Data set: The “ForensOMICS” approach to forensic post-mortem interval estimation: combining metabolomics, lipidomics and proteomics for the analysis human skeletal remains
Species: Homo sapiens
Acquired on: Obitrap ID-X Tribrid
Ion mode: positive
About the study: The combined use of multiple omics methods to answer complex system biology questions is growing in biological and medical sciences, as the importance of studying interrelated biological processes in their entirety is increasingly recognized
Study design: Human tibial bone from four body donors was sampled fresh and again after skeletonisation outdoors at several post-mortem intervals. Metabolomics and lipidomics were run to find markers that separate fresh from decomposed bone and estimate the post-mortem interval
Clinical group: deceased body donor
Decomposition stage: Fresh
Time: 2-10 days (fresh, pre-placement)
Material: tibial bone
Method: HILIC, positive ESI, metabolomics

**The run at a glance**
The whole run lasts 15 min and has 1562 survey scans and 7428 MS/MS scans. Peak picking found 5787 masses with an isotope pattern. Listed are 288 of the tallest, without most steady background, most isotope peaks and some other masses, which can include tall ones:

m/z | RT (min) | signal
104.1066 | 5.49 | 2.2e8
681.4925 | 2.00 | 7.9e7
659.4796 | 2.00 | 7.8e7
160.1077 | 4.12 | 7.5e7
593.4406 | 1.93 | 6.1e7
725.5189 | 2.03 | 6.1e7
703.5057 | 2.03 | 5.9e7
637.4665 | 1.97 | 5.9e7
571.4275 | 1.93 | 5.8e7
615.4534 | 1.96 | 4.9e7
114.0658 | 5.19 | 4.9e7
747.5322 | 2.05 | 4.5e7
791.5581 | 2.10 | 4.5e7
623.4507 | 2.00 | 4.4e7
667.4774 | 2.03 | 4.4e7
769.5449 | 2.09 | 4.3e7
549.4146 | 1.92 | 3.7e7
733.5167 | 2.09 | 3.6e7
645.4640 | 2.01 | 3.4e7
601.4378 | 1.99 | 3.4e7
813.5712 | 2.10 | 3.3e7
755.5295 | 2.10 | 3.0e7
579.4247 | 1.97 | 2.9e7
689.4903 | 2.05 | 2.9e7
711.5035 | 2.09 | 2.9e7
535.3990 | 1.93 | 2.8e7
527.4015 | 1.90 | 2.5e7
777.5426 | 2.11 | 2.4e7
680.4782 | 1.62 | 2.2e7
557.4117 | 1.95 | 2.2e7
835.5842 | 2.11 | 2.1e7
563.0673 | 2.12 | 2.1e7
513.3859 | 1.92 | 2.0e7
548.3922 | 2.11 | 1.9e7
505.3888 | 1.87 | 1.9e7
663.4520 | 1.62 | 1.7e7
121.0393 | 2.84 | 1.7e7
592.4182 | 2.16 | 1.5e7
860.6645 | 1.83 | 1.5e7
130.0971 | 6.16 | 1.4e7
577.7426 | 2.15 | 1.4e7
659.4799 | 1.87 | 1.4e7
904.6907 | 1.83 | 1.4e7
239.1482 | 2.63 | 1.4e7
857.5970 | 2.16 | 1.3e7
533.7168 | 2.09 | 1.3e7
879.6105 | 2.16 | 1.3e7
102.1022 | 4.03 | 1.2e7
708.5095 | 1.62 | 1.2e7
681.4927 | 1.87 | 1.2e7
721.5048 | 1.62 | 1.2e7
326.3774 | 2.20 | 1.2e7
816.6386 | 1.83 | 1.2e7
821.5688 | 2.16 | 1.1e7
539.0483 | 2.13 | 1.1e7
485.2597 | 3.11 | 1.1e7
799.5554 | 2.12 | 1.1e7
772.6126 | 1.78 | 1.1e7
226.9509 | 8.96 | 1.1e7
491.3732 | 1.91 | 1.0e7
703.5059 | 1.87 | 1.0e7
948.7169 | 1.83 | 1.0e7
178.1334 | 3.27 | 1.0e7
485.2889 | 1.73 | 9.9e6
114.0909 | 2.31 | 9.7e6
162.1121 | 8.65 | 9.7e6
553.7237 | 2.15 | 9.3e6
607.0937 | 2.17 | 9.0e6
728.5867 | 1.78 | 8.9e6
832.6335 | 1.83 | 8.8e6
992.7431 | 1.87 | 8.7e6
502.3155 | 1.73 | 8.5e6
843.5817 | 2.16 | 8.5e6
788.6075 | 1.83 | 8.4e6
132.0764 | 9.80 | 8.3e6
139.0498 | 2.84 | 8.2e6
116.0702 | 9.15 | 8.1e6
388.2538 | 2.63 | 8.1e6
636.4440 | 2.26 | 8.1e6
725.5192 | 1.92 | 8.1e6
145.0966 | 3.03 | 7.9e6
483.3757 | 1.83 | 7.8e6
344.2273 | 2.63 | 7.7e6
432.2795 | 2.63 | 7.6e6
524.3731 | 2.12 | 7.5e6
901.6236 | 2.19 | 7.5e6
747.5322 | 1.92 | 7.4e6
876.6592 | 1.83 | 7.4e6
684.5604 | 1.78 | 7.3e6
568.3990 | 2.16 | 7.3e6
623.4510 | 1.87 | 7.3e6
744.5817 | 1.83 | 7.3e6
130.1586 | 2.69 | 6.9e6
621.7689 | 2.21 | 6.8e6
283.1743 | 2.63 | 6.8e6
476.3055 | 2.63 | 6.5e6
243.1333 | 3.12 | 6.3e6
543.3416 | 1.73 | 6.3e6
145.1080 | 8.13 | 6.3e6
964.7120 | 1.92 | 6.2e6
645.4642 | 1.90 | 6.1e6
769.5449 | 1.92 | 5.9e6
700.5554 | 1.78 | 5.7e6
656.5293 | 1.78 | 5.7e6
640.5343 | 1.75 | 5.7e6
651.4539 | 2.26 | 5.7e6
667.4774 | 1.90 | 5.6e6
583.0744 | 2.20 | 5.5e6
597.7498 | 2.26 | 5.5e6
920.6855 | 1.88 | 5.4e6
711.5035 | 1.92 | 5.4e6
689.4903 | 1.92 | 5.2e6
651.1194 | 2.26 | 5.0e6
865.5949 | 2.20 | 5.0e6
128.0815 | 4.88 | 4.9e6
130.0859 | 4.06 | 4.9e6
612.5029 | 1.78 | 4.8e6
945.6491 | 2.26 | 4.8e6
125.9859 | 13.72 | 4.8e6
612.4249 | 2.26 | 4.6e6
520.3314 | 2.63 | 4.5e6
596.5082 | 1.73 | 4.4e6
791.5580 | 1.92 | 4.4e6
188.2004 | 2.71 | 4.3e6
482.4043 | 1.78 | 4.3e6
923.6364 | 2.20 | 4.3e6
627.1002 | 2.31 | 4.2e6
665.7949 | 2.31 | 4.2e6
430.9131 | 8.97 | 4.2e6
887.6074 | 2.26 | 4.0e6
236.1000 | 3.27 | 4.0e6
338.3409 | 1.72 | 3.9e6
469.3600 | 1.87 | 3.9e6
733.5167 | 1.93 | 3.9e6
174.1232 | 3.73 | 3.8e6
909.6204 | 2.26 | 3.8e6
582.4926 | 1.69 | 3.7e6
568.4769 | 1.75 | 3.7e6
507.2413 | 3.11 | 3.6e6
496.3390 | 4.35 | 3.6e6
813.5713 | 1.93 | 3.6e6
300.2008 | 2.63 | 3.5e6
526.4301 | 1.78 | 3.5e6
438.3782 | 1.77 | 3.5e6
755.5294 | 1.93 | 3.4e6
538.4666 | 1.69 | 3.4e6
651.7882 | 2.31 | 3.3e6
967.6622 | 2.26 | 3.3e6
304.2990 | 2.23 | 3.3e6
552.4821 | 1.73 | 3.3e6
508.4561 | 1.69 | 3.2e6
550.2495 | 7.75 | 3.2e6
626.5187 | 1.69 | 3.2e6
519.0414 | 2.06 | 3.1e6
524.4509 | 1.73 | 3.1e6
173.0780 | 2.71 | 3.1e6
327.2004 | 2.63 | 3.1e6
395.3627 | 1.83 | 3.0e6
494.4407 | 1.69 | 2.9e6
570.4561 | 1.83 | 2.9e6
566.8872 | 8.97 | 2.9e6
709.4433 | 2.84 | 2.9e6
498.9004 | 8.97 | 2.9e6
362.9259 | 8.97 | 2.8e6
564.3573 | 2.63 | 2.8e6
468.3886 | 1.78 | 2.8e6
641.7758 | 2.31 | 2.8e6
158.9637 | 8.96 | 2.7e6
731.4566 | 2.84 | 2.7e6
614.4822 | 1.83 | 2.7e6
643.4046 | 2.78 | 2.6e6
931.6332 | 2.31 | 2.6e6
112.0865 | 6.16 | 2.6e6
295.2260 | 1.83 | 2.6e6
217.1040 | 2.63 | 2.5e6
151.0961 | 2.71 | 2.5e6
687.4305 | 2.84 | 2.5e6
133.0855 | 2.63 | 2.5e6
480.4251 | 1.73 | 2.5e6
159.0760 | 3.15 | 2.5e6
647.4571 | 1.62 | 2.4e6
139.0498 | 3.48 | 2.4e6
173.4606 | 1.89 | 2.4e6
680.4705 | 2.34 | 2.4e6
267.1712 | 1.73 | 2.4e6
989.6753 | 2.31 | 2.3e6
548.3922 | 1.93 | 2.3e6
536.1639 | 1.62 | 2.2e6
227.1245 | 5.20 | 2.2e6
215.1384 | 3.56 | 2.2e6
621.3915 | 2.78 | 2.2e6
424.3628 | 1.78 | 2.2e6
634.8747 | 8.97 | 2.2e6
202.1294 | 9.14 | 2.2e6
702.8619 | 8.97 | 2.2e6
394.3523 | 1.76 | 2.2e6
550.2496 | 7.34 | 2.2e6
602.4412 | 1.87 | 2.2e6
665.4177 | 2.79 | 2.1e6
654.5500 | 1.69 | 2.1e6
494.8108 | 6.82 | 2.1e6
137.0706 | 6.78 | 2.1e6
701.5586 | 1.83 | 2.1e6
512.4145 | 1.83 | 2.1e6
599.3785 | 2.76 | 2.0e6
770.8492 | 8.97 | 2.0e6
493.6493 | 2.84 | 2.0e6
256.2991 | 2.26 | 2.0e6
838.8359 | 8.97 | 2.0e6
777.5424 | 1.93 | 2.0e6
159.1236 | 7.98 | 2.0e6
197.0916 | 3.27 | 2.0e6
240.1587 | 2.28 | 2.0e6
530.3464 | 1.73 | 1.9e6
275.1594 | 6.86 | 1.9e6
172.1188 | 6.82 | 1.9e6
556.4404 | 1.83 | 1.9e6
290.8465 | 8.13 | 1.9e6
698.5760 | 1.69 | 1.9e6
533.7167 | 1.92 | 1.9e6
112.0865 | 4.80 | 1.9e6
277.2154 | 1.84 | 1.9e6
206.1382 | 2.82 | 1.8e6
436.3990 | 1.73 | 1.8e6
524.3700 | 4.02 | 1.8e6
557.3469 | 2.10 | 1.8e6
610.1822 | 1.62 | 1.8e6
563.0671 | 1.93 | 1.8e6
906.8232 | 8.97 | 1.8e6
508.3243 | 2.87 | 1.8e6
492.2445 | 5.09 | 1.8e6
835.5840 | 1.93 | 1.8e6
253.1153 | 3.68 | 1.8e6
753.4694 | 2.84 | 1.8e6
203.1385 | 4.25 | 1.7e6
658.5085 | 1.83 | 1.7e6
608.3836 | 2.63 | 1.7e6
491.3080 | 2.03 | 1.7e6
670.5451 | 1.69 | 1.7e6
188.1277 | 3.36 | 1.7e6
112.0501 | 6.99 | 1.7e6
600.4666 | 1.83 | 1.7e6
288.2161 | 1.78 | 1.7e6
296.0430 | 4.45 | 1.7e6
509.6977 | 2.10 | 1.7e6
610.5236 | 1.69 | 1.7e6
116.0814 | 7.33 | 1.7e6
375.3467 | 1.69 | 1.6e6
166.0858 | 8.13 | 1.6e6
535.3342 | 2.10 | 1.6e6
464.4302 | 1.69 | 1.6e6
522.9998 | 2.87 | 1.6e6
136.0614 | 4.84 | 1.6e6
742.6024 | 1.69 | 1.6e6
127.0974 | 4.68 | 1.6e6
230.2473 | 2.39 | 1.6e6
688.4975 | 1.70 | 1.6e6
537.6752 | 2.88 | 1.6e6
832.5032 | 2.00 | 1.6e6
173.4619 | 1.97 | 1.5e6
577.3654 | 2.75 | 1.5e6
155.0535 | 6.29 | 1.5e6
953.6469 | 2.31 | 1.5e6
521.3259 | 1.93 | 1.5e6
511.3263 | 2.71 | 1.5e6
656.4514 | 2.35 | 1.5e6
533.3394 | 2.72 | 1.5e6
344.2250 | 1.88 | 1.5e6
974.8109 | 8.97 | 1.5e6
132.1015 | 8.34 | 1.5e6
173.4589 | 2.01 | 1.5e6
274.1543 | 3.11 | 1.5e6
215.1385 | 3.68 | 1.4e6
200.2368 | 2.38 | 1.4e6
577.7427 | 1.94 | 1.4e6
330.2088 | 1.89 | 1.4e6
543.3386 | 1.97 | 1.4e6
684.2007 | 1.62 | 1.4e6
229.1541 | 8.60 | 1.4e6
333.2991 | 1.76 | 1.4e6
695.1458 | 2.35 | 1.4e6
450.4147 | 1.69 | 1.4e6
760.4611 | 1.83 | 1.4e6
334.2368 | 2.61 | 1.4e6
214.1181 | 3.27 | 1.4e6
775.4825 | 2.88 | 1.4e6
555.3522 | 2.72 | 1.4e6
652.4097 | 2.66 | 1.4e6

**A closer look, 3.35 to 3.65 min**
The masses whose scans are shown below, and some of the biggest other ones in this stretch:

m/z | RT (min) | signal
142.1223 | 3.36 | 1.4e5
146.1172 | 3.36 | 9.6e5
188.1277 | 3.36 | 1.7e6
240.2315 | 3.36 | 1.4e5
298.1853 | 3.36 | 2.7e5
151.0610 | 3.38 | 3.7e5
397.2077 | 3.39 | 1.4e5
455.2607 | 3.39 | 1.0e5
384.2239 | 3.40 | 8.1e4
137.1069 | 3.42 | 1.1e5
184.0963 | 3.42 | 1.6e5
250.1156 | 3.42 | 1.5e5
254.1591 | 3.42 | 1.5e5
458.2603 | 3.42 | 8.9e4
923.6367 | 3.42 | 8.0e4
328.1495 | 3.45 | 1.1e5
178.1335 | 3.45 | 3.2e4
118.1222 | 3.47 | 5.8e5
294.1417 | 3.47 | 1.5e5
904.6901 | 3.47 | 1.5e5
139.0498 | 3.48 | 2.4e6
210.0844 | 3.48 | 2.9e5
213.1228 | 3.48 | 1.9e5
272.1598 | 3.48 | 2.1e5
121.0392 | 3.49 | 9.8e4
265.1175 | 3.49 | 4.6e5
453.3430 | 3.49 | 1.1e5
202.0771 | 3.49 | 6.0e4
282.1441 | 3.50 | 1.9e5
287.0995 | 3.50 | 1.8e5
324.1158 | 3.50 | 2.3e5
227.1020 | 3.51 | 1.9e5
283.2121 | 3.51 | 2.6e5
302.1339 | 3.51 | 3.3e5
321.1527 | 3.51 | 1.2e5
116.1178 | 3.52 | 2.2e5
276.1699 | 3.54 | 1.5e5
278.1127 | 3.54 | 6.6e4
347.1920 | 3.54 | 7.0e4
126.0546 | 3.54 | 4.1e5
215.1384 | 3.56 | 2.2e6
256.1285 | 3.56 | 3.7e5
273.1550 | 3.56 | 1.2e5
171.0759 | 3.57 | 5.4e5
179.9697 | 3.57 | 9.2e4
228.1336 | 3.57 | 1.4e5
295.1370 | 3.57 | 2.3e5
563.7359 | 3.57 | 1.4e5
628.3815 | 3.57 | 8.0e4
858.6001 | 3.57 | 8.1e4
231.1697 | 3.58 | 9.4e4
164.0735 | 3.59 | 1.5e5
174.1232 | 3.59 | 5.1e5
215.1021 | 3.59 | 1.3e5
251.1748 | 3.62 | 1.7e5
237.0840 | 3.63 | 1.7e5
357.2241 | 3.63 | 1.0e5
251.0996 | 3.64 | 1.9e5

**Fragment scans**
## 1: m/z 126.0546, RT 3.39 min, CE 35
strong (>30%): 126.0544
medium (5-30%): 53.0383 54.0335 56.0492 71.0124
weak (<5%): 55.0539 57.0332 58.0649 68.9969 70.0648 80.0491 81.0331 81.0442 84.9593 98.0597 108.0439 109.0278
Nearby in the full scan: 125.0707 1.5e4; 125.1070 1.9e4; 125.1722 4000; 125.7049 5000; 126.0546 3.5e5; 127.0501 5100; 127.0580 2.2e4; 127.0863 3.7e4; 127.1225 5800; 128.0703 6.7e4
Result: Composition C6H8NO2+; not identified further. (p = 1.00).
Peak assignments:
- m/z 53.0383 C4H5+ (C2H3NO2 lost)
- m/z 54.0335 C3H4N+ (C3H4O2 lost)
- m/z 55.0539 C4H7+ (C2HNO2 lost)
- m/z 56.0492 C3H6N+ (C3H2O2 lost)
- m/z 57.0332 C3H5O+ (C3H3NO lost)
- m/z 68.9969 C3HO2+ (C3H7N lost)
- m/z 70.0648 C4H8N+ (C2O2 lost)
- m/z 71.0124 C3H3O2+ (C3H5N lost)
- m/z 80.0491 C5H6N+ (CH2O2 lost)
- m/z 81.0331 C5H5O+ (CH3NO lost)
- m/z 98.0597 C5H8NO+ (CO lost)
- m/z 108.0439 C6H6NO+ (H2O lost)
- m/z 109.0278 C6H5O2+ (NH3 lost)
- m/z 126.0544 C6H8NO2+ precursor

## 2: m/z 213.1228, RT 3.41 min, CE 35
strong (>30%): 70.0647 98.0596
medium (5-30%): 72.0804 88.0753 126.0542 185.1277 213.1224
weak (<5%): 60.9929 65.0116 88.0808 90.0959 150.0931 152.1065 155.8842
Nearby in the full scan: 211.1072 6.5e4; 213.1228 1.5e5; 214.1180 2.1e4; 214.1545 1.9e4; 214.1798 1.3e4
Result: C10H17N2O3+; most likely C10H16N2O3 as [M+H]+. No structure assigned. (p = 0.97). Class: Carboxylic acids and derivatives.
Ranked candidates for C10H16N2O3 [M+H]+:
- 2-(morpholine-4-carbonyl)pyrrolidine-1-carbaldehyde, O=CN1CCCC1C(=O)N1CCOCC1, p=0.31
- none of these, p=0.69
Peak assignments:
- m/z 70.0647 C4H8N+ (C6H9NO3 lost)
- m/z 72.0804 C4H10N+ (C6H7NO3 lost)
- m/z 88.0753 C4H10NO+ (C6H7NO2 lost)
- m/z 98.0596 C5H8NO+ (C5H9NO2 lost)
- m/z 126.0542 C6H8NO2+ (C4H9NO lost)
- m/z 152.1065 C9H14NO+ (CH3NO2 lost)
- m/z 185.1277 C9H17N2O2+ (CO lost)
- m/z 213.1224 C10H17N2O3+ precursor

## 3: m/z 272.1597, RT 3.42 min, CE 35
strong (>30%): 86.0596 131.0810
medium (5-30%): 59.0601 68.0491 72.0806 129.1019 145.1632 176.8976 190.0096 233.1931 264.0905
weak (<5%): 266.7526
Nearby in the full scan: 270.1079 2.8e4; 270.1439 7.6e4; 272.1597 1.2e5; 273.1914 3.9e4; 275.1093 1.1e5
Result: C12H22N3O4+; most likely C12H21N3O4 as [M+H]+. No structure assigned. (p = 0.97). Class: Carboxylic acids and derivatives.
Peak assignments:
- m/z 59.0601 C2H7N2+
- m/z 68.0491 C4H6N+
- m/z 72.0806 C4H10N+
- m/z 86.0596 C4H8NO+ (C8H14N2O3 lost)
- m/z 129.1019 C6H13N2O+ (C6H9NO3 lost)
- m/z 131.0810 C5H11N2O2+ (C7H11NO2 lost)

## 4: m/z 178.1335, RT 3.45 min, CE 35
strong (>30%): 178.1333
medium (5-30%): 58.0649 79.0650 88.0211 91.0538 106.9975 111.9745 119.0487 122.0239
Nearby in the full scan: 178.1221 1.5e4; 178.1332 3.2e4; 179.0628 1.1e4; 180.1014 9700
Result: [M+H]+ of C10H15N3; a weak lead is Bethanidine, CN=C(NC)NCc1ccccc1 or something close to it.

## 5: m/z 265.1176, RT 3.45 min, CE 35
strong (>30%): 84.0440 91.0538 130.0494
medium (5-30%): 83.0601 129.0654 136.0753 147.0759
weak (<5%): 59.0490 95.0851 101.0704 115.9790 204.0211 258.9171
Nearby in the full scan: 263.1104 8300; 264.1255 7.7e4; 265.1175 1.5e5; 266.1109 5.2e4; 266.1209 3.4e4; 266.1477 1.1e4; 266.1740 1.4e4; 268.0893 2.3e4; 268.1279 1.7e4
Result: C13H16N2O4, seen as [M+H]+. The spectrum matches Phenylacetylglutamine, C(CC(N=C(O)Cc1ccccc1)C(=O)O)C(=N)O (MSI level 2). (Carboxylic acids and derivatives).
Peak assignments:
- m/z 83.0601 C4H7N2+ (C9H10O4 lost)
- m/z 84.0440 C4H6NO+ (C9H11NO3 lost)
- m/z 91.0538 C7H7+ benzyl/tropylium
- m/z 129.0654 C5H9N2O2+ (C8H8O2 lost)
- m/z 130.0494 C5H8NO3+ (C8H9NO lost)
- m/z 136.0753 C8H10NO+ (C5H7NO3 lost)
- m/z 147.0759 C5H11N2O3+ (C8H6O lost)

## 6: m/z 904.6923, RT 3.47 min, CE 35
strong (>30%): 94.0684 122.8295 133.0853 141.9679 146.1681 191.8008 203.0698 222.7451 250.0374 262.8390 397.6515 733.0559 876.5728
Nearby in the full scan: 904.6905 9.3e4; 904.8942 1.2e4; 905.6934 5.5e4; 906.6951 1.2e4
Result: Ion formula probably C46H98NO15+. A better scan would help confirm this. Much of the strong signal is not assigned to this ion.

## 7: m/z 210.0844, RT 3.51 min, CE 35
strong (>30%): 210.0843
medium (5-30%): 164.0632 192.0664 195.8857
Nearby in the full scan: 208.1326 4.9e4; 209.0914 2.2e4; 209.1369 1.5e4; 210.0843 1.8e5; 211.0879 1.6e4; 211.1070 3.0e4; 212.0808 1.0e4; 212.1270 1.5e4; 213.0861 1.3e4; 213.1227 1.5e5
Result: Ion formula probably C7H13N3NaO3+. This ion alone may not settle the call.

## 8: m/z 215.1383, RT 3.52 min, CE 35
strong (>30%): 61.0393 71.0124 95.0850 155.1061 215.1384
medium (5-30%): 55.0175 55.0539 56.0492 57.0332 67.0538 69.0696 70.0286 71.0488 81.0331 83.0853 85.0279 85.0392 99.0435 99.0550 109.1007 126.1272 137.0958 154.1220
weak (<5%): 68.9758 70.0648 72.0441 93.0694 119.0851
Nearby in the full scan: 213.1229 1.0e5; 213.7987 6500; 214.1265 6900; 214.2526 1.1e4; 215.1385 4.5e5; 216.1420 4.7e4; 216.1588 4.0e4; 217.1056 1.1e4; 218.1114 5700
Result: Tentatively Dethiobiotin, CC1NC(=O)NC1CCCCCC(=O)O (C10H18N2O3, [M+H]+). (p = 0.59).
Ranked candidates for C10H18N2O3 [M+H]+:
- Dethiobiotin, CC1NC(=O)NC1CCCCCC(=O)O, p=0.59
- none of these, p=0.41
Peak assignments:
- m/z 55.0175 C3H3O+ (C7H16N2O2 lost)
- m/z 55.0539 C4H7+ (C6H12N2O3 lost)
- m/z 56.0492 C3H6N+ (C7H13NO3 lost)
- m/z 57.0332 C3H5O+ (C7H14N2O2 lost)
- m/z 67.0538 C5H7+ (C5H12N2O3 lost)
- m/z 69.0696 C5H9+ (C5H10N2O3 lost)
- m/z 70.0286 C3H4NO+ (C7H15NO2 lost)
- m/z 70.0648 C4H8N+ (C6H11NO3 lost)
- m/z 71.0124 C3H3O2+ (C7H16N2O lost)
- m/z 71.0488 C4H7O+ (C6H12N2O2 lost)
- m/z 81.0331 C5H5O+ (C5H14N2O2 lost)
- m/z 83.0853 C6H11+ (C4H8N2O3 lost)
- m/z 85.0279 C4H5O2+ (C6H14N2O lost)
- m/z 85.0392 C3H5N2O+ (C7H14O2 lost)
- m/z 93.0694 C7H9+ (C3H10N2O3 lost)
- m/z 95.0850 C7H11+ (C3H8N2O3 lost)
- m/z 99.0435 C5H7O2+ (C5H12N2O lost)
- m/z 99.0550 C4H7N2O+ (C6H12O2 lost)
- m/z 109.1007 C8H13+ (C2H6N2O3 lost)
- m/z 119.0851 C9H11+
- m/z 126.1272 C8H16N+ (C2H3NO3 lost)
- m/z 137.0958 C9H13O+ (CH6N2O2 lost)
- m/z 154.1220 C9H16NO+ (CH3NO2 lost)
- m/z 155.1061 C9H15O2+ (CH4N2O lost)
- m/z 215.1384 C10H19N2O3+ precursor

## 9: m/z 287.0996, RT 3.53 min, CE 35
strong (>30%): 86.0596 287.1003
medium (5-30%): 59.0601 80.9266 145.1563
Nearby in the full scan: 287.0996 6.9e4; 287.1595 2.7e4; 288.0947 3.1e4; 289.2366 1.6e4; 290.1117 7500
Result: Appears at about the same time as scan 5, and together they fit one molecule, C13H16N2O4, as [M+H]+ there and [M+Na]+ here. [M+Na]+ of C13H16N2O4; a weak lead is Phenylacetylglutamine, NC(=O)CCC(NC(=O)Cc1ccccc1)C(=O)O or something close to it. (p = 0.56). Class: Carboxylic acids and derivatives. A better scan would help confirm this.
Ranked candidates for C13H16N2O4 [M+Na]+:
- Phenylacetylglutamine, NC(=O)CCC(NC(=O)Cc1ccccc1)C(=O)O, p=0.31
- none of these, p=0.69
Peak assignments:
- m/z 59.0601 C2H7N2+
- m/z 86.0596 C4H8NO+
- m/z 287.1003 C13H16N2NaO4+ precursor

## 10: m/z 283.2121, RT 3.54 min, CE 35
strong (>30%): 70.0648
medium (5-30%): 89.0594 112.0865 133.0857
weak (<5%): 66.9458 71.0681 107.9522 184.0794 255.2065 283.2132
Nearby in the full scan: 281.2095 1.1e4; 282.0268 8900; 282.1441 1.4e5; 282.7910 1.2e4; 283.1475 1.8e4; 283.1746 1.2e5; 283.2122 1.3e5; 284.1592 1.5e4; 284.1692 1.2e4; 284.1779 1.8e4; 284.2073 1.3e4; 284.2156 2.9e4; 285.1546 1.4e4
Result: Tentative formulas, best first: C14H27N4O2+, score 0.65. Under C14H27N4O2+: peaks explained: 112.0865 C5H10N3+, 70.0648 C4H8N+. The spectrum may be mixed.

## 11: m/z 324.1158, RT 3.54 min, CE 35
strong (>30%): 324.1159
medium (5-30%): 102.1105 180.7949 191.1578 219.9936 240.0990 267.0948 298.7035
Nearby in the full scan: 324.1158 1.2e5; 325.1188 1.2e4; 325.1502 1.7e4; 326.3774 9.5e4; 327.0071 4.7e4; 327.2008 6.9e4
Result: [M+Na]+ of C12H19N3O6; a weak lead is Glypromate, NCC(=O)N1CCCC1C(=O)NC(CCC(=O)O)C(=O)O or something close to it.

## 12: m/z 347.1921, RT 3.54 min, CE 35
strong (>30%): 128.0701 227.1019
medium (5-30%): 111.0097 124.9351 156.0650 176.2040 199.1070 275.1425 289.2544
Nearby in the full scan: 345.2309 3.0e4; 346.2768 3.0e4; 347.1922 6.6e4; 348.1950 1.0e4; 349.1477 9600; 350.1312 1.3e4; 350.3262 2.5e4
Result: Tentative formulas, best first: C14H27N4O6+, score 0.13.

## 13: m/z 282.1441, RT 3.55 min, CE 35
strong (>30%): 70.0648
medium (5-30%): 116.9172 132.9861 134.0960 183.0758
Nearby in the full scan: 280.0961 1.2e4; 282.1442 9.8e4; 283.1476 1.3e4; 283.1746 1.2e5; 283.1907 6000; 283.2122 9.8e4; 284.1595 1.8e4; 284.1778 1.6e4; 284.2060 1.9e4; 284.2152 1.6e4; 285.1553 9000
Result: Ion formula probably C13H20N3O4+. (p = 0.78).
Peak assignments:
- m/z 70.0648 C4H8N+
- m/z 134.0960 C9H12N+ (C4H8N2O4 lost)
- m/z 183.0758 C8H11N2O3+ (C5H9NO lost)

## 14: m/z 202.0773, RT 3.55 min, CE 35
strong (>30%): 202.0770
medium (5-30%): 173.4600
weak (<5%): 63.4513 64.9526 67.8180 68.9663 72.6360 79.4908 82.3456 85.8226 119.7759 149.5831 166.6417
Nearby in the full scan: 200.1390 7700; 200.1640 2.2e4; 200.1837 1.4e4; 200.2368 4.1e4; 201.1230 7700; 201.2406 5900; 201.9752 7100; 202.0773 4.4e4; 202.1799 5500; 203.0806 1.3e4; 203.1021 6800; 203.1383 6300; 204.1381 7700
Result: Likely inorganic or metal-containing ion. A better scan would help confirm this. (p = 0.78)

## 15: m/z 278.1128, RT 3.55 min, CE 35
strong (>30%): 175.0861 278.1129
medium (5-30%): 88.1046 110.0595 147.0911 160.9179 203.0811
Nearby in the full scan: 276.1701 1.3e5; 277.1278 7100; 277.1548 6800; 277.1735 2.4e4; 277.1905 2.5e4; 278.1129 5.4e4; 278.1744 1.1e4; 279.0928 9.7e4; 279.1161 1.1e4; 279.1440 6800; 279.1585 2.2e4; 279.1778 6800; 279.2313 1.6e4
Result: C13H16N3O4+; most likely C13H15N3O4 as [M+H]+. No structure assigned. (p = 0.75). Class: Carboxylic acids and derivatives.
Peak assignments:
- m/z 110.0595 C6H8NO+ (C7H8N2O3 lost)
- m/z 147.0911 C9H11N2+ (C4H5NO4 lost)
- m/z 175.0861 C10H11N2O+ (C3H5NO3 lost)
- m/z 203.0811 C11H11N2O2+ (C2H5NO2 lost)
- m/z 278.1129 C13H16N3O4+ precursor

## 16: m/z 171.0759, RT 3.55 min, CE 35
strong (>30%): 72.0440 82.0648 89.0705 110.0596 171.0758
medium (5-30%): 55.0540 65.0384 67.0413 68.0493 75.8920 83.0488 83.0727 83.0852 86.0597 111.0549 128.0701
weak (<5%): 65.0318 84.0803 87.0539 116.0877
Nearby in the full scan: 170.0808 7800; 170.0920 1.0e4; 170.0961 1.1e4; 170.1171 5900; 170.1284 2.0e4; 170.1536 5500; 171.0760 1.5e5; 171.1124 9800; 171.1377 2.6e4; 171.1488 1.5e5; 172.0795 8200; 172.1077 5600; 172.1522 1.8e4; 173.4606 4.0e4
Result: C7H11N2O3+; most likely C7H10N2O3 as [M+H]+. No structure assigned. (p = 0.87) The spectrum may be mixed.
Ranked candidates for C7H10N2O3 [M+H]+:
- CC1=C(C(=O)O)C(C)NC(=O)N1, p=0.49
- 5-cyclopropyl-2-oxoimidazolidine-4-carboxylic acid, O=C1NC(C(=O)O)C(C2CC2)N1, p=0.04
- none of these, p=0.47
Peak assignments:
- m/z 55.0540 C4H7+ (C3H4N2O3 lost)
- m/z 65.0384 C5H5+ (C2H6N2O3 lost)
- m/z 68.0493 C4H6N+ (C3H5NO3 lost)
- m/z 72.0440 C3H6NO+ (C4H5NO2 lost)
- m/z 82.0648 C5H8N+ (C2H3NO3 lost)
- m/z 83.0488 C5H7O+ (C2H4N2O2 lost)
- m/z 83.0852 C6H11+ (CN2O3 lost)
- m/z 84.0803 C5H10N+ (C2HNO3 lost)
- m/z 86.0597 C4H8NO+ (C3H3NO2 lost)
- m/z 87.0539 C3H7N2O+ (C4H4O2 lost)
- m/z 89.0705 C3H9N2O+ (C4H2O2 lost)
- m/z 110.0596 C6H8NO+ (CH3NO2 lost)
- m/z 111.0549 C5H7N2O+ (C2H4O2 lost)
- m/z 128.0701 C6H10NO2+ (HNCO lost)
- m/z 171.0758 C7H11N2O3+ precursor

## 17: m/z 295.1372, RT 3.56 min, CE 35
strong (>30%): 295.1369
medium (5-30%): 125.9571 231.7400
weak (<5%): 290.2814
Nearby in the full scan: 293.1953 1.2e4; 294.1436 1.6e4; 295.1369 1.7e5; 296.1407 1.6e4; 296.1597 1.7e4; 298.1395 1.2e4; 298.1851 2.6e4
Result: Composition C11H20N4NaO4+; not identified further. This ion alone may not settle the call.

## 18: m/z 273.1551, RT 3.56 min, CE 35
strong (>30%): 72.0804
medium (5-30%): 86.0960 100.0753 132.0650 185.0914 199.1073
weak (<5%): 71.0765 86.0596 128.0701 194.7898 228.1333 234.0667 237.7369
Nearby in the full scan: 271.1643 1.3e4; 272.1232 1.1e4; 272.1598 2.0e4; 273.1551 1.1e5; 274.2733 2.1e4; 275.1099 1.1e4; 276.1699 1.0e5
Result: C11H21N4O4+; most likely C11H20N4O4 as [M+H]+. No structure assigned. (p = 0.80).
Ranked candidates for C11H20N4O4 [M+H]+:
- CC(NC(=O)C(NC=O)C(C)C)C(=O)NCC(N)=O (in silico), p=0.13
- none of these, p=0.87
Peak assignments:
- m/z 72.0804 C4H10N+
- m/z 86.0960 C5H12N+ (C6H9N3O4 lost)
- m/z 100.0753 C5H10NO+ (C6H11N3O3 lost)
- m/z 132.0650 C5H10NO3+ (C6H11N3O lost)
- m/z 185.0914 C8H13N2O3+ (C3H8N2O lost)
- m/z 199.1073 C9H15N2O3+ (C2H6N2O lost)
- m/z 228.1333 C10H18N3O3+ (CH3NO lost)

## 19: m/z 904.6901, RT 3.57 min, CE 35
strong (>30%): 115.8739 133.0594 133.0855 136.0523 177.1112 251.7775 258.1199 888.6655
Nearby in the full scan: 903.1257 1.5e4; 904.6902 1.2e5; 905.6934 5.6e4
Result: Ion formula probably C46H98NO15+. A better scan would help confirm this.

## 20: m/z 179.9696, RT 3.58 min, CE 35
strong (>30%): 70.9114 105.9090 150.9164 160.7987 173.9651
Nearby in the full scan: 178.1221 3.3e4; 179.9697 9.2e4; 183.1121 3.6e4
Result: Likely inorganic or metal-containing ion. (p = 0.65)

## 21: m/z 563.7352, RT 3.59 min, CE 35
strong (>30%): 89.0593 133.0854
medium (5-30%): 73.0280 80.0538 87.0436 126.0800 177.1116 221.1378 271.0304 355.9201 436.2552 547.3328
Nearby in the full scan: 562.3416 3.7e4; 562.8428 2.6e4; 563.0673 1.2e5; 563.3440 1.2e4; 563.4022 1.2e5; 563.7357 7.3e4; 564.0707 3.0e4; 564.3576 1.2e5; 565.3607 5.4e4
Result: Unassigned. The spectrum may be mixed.

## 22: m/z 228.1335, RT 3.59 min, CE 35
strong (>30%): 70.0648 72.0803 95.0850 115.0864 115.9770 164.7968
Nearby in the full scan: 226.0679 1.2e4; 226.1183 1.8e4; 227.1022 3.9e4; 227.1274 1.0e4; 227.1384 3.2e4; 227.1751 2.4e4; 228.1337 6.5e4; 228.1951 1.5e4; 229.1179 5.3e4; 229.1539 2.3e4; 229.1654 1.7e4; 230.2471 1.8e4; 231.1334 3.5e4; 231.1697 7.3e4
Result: Ion formula probably C10H18N3O3+. (p = 0.64). Class: Carboxylic acids and derivatives.
Peak assignments:
- m/z 70.0648 C4H8N+ (C6H10N2O3 lost)
- m/z 72.0803 C4H10N+ (C6H8N2O3 lost)
- m/z 95.0850 C7H11+ (C3H7N3O3 lost)
- m/z 115.0864 C5H11N2O+ (C5H7NO2 lost)

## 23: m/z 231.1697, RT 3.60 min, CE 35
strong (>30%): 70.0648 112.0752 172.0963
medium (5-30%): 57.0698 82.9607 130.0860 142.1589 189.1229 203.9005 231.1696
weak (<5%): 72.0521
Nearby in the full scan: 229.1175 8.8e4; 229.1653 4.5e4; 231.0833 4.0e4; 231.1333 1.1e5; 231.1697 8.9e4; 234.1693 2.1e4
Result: Ion formula probably C11H23N2O3+. (p = 0.86) The spectrum may be mixed.
Peak assignments:
- m/z 57.0698 C4H9+ (C7H14N2O3 lost)
- m/z 70.0648 C4H8N+ (C7H15NO3 lost)
- m/z 112.0752 C6H10NO+ (C5H13NO2 lost)
- m/z 130.0860 C6H12NO2+ (C5H11NO lost)
- m/z 142.1589 C9H20N+ (C2H3NO3 lost)
- m/z 172.0963 C8H14NO3+ (C3H9N lost)
- m/z 189.1229 C8H17N2O3+ (C3H6 lost)
- m/z 231.1696 C11H23N2O3+ precursor

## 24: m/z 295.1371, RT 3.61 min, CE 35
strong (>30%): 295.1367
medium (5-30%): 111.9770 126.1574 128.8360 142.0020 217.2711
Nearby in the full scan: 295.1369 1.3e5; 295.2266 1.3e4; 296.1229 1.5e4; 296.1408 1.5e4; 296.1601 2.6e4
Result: Comes out with scan 18, and together they fit one molecule, C11H20N4O4, as [M+H]+ there and [M+Na]+ here. That would make the ion C11H20N4NaO4+.

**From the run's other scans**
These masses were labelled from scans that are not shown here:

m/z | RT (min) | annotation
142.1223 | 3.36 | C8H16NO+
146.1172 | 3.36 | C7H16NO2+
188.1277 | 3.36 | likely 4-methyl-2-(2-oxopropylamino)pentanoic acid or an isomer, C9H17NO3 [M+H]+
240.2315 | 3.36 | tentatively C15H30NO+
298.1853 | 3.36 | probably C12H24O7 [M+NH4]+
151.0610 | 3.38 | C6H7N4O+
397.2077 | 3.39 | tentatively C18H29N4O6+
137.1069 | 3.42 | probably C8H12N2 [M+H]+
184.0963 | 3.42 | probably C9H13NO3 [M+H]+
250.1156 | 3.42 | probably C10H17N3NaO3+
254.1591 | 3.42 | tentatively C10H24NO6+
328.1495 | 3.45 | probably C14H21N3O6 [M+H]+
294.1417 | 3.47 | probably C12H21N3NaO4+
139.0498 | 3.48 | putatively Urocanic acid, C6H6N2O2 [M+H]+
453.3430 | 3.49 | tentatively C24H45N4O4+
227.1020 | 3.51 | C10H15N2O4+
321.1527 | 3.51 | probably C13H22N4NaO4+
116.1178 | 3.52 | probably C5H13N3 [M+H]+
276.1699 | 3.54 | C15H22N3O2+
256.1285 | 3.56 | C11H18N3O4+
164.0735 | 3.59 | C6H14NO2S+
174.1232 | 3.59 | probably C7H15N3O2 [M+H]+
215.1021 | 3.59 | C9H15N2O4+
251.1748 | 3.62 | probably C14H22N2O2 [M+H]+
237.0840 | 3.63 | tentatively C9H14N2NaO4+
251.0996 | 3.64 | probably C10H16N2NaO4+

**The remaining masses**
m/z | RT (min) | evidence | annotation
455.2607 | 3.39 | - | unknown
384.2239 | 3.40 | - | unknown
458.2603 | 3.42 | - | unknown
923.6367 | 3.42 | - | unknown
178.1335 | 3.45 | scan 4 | tentatively Bethanidine or an isomer, C10H15N3 [M+H]+
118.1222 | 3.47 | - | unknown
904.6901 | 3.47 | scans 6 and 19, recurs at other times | tentatively C46H98NO15+ (the spectrum may be mixed) (perhaps background, or a peak's tail)
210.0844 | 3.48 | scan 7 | tentatively C7H13N3NaO3+
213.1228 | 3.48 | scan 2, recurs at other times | probably C10H16N2O3 [M+H]+ (perhaps background, or a peak's tail)
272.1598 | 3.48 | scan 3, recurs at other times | probably C12H21N3O4 [M+H]+ (perhaps background, or a peak's tail)
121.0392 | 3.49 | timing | probably [M+H-H2O]+ of the molecule that gives 139.0498 (putatively Urocanic acid)
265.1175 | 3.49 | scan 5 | putatively Phenylacetylglutamine, C13H16N2O4 [M+H]+
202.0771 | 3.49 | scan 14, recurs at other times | probably an inorganic or metal-containing ion (perhaps background, or a peak's tail)
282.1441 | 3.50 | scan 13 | tentatively C13H20N3O4+
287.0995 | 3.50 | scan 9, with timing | probably [M+Na]+ of the molecule that gives 265.1175 (putatively Phenylacetylglutamine)
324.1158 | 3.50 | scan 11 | tentatively Glypromate or an isomer, C12H19N3O6 [M+Na]+
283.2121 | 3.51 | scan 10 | unknown
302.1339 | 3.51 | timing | probably [M+H]+ of the molecule that gives 324.1158 (tentatively Glypromate or an isomer)
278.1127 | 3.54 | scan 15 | probably C13H15N3O4 [M+H]+
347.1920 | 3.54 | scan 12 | unknown
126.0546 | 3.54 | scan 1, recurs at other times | C6H8NO2+ (perhaps background, or a peak's tail)
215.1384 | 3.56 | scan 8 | tentatively Dethiobiotin, C10H18N2O3 [M+H]+
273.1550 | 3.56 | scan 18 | probably C11H20N4O4 [M+H]+
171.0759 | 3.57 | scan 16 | probably C7H10N2O3 [M+H]+ (the spectrum may be mixed)
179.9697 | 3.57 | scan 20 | probably an inorganic or metal-containing ion
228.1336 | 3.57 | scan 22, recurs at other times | tentatively C10H18N3O3+ (perhaps background, or a peak's tail)
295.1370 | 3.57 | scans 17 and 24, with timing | probably [M+Na]+ of the molecule that gives 273.1550 (C11H20N4O4)
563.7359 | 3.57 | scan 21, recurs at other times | unknown (perhaps background, or a peak's tail)
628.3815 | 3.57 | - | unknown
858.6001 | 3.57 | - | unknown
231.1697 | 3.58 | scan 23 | tentatively C11H23N2O3+ (the spectrum may be mixed)
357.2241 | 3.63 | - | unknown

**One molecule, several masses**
- At 3.48 min, 2 masses probably come from one molecule, putatively Urocanic acid (C6H6N2O2): 139.0498 [M+H]+ and 121.0392 [M+H-H2O]+.
- At 3.49 min, 2 masses probably come from one molecule, putatively Phenylacetylglutamine (C13H16N2O4): 265.1175 [M+H]+ and 287.0995 [M+Na]+.
- At 3.50 min, 2 masses probably come from one molecule, tentatively Glypromate or an isomer (C12H19N3O6): 324.1158 [M+Na]+ and 302.1339 [M+H]+.
- At 3.56 min, 2 masses probably come from one molecule, C11H20N4O4: 273.1550 [M+H]+ and 295.1370 [M+Na]+.